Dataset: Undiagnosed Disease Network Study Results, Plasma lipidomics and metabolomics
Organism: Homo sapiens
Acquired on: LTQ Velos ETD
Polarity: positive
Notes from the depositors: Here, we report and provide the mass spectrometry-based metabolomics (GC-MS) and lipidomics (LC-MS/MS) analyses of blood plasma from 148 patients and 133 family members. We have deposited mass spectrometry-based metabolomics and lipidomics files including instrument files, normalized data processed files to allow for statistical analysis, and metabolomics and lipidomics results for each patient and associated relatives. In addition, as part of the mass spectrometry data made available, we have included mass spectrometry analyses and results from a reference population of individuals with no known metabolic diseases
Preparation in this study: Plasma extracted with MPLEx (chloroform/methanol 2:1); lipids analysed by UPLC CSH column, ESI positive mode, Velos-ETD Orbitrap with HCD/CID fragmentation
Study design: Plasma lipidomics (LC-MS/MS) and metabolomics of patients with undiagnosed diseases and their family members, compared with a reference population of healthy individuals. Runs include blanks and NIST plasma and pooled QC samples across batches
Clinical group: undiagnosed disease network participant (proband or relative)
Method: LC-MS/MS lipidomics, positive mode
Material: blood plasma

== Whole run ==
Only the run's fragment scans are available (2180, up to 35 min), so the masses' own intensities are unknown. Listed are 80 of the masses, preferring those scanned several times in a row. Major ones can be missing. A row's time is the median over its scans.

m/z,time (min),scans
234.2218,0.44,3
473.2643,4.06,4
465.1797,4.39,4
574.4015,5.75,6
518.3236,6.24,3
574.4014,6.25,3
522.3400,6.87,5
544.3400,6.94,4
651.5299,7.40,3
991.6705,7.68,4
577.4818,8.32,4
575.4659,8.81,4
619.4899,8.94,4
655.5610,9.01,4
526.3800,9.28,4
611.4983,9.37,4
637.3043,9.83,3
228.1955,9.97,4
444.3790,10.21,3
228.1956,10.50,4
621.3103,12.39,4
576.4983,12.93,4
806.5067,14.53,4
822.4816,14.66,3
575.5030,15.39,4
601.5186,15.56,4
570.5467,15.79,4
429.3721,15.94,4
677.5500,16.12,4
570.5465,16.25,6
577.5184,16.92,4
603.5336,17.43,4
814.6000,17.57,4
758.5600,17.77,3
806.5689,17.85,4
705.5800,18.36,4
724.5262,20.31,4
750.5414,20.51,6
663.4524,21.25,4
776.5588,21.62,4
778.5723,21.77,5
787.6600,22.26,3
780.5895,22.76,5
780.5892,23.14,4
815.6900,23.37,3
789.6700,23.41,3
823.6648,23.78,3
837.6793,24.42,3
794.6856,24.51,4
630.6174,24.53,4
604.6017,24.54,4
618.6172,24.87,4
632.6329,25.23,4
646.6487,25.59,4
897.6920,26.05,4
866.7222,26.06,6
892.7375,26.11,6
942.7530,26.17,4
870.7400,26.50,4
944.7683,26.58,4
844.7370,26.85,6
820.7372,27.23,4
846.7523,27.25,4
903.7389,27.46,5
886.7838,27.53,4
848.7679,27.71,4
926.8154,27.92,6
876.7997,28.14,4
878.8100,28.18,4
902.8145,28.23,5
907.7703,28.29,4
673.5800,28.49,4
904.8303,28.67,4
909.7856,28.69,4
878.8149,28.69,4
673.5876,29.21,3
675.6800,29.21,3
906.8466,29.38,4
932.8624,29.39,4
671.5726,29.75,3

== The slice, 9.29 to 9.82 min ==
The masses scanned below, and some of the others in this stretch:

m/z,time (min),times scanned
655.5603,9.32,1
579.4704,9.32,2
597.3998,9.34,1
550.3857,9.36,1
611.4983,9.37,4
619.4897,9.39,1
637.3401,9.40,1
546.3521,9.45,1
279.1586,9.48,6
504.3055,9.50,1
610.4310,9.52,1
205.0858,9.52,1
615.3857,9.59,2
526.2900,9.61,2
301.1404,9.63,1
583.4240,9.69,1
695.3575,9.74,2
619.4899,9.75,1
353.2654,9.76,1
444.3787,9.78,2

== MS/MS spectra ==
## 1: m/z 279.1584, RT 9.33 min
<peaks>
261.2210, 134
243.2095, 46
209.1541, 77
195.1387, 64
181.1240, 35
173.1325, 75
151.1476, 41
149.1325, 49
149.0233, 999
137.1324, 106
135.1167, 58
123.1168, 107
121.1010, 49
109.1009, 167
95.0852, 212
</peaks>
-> C16H23O4+; most likely C16H22O4 as [M+H]+. No structure assigned. Estimated probability 0.91. Class: Benzene and substituted derivatives.
Peak assignments:
  95.0852 = C7H11+
  109.1009 = C8H13+
  121.1010 = C9H13+
  123.1168 = C9H15+
  135.1167 = C10H15+
  137.1324 = C10H17+
  149.0233 = C8H5O3+
  149.1325 = C11H17+
  151.1476 = C11H19+
  173.1325 = C13H17+
  195.1387 = C12H19O2+ (C4H4O2 lost)
  209.1541 = C13H21O2+ (C3H2O2 lost)

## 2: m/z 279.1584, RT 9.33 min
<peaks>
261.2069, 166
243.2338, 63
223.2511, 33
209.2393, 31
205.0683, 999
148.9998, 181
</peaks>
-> Composition C16H23O4+; not identified further. A better scan would help confirm this. Some main peaks are unassigned, so the spectrum may be mixed.

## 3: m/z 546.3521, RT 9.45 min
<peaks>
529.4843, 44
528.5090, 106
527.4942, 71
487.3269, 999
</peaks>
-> Ion formula probably C26H54NNaO7P+. A better scan would help confirm this. Some main peaks are unassigned, so the spectrum may be mixed.

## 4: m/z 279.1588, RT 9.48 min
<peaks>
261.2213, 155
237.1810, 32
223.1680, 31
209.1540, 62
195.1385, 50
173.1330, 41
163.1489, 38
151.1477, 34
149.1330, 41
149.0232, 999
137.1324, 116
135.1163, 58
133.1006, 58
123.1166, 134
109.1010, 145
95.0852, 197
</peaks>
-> C16H23O4+; most likely C16H22O4 as [M+H]+. No structure assigned. Estimated probability 0.98. Class: Benzene and substituted derivatives.
Peak assignments:
  95.0852 = C7H11+
  109.1010 = C8H13+
  123.1166 = C9H15+
  133.1006 = C10H13+
  135.1163 = C10H15+
  137.1324 = C10H17+
  149.0232 = C8H5O3+
  149.1330 = C11H17+
  173.1330 = C13H17+
  195.1385 = C12H19O2+ (C4H4O2 lost)
  209.1540 = C13H21O2+ (C3H2O2 lost)

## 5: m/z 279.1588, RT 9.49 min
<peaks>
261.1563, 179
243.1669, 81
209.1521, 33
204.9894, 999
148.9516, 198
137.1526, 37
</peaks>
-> Composition C16H23O4+; not identified further. A better scan would help confirm this. Some main peaks are unassigned, so the spectrum may be mixed.

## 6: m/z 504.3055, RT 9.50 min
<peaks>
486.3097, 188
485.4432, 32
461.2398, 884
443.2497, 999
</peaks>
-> Composition C23H48NNaO7P+; not identified further. A better scan would help confirm this. Some main peaks are unassigned, so the spectrum may be mixed.

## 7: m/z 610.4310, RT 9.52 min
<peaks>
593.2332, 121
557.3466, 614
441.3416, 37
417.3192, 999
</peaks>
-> Ion formula probably C34H60NO8+. A better scan would help confirm this.

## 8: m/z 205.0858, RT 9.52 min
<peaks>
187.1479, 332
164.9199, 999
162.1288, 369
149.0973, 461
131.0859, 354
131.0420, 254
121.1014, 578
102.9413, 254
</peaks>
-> Ion formula probably C12H13O3+. A better scan would help confirm this.

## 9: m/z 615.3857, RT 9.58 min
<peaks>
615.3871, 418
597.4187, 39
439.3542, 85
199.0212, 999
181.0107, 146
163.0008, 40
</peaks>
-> Ion formula probably C34H56NaO8+. Estimated probability 0.69.
Peak assignments:
  181.0107 = C6H6NaO5+
  199.0212 = C6H8NaO6+
  439.3542 = C28H48NaO2+
  615.3871 = C34H56NaO8+ precursor

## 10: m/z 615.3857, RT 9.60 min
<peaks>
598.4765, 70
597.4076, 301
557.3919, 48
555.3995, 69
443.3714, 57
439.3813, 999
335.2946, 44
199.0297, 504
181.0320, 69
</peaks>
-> Ion formula probably C34H56NaO8+. This ion alone may not settle the call.

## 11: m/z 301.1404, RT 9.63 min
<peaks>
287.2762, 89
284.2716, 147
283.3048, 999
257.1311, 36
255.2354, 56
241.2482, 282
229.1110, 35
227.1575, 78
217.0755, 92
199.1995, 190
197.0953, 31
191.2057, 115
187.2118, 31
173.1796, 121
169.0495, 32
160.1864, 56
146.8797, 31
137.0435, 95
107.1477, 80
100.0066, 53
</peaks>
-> Composition C16H22NaO4+; not identified further. This ion alone may not settle the call. Some main peaks are unassigned, so the spectrum may be mixed.

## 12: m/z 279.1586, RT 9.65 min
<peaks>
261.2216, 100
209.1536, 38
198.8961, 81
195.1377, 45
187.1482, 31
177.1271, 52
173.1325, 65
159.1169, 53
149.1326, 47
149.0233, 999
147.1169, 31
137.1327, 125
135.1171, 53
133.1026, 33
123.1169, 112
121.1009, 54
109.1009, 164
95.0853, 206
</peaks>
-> C16H23O4+; most likely C16H22O4 as [M+H]+. No structure assigned. Estimated probability 0.98. Class: Benzene and substituted derivatives.
Peak assignments:
  95.0853 = C7H11+
  109.1009 = C8H13+
  121.1009 = C9H13+
  123.1169 = C9H15+
  135.1171 = C10H15+
  137.1327 = C10H17+
  149.0233 = C8H5O3+
  149.1326 = C11H17+
  159.1169 = C12H15+
  173.1325 = C13H17+
  177.1271 = C12H17O+
  195.1377 = C12H19O2+ (C4H4O2 lost)

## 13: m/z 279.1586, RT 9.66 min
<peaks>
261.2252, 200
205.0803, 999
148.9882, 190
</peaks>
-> Composition C16H23O4+; not identified further. A better scan would help confirm this. Some main peaks are unassigned, so the spectrum may be mixed.

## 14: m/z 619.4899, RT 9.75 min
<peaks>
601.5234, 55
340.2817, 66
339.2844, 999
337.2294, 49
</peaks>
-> Ion formula probably C36H68NaO6+. A better scan would help confirm this.

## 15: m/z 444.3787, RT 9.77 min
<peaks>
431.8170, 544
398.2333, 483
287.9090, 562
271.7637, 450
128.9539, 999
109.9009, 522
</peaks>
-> Ion formula probably C24H50N3O4+. A better scan would help confirm this.

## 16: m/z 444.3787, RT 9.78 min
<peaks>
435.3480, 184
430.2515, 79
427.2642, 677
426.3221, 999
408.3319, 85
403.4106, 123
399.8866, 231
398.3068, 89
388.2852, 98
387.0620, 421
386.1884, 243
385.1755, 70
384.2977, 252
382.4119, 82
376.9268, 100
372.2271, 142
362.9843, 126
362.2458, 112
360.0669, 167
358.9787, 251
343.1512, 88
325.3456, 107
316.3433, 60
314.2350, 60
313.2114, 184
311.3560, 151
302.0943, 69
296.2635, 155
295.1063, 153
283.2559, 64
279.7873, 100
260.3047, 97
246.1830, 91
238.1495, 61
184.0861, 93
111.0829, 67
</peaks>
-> Ion formula probably C24H50N3O4+. A better scan would help confirm this. Some main peaks are unassigned, so the spectrum may be mixed.

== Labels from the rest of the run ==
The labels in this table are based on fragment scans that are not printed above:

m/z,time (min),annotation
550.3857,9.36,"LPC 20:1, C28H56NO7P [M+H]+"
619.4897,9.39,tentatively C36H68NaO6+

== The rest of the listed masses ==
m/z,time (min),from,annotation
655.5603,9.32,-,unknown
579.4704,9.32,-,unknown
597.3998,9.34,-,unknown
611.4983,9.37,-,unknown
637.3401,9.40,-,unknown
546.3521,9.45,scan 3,tentatively C26H54NNaO7P+ (the spectrum may be mixed)
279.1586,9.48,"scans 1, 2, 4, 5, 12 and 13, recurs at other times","probably C16H22O4 [M+H]+ (perhaps background, or a peak's tail)"
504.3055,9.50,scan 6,probably C23H48NNaO7P+ (the spectrum may be mixed)
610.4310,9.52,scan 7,tentatively C34H60NO8+
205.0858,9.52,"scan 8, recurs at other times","tentatively C12H13O3+ (perhaps background, or a peak's tail)"
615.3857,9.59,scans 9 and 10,tentatively C34H56NaO8+
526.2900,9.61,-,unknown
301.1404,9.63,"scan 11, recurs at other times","probably C16H22NaO4+ (the spectrum may be mixed) (perhaps background, or a peak's tail)"
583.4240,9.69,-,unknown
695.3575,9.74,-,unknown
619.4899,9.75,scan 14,tentatively C36H68NaO6+
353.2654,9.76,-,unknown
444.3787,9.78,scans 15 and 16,tentatively C24H50N3O4+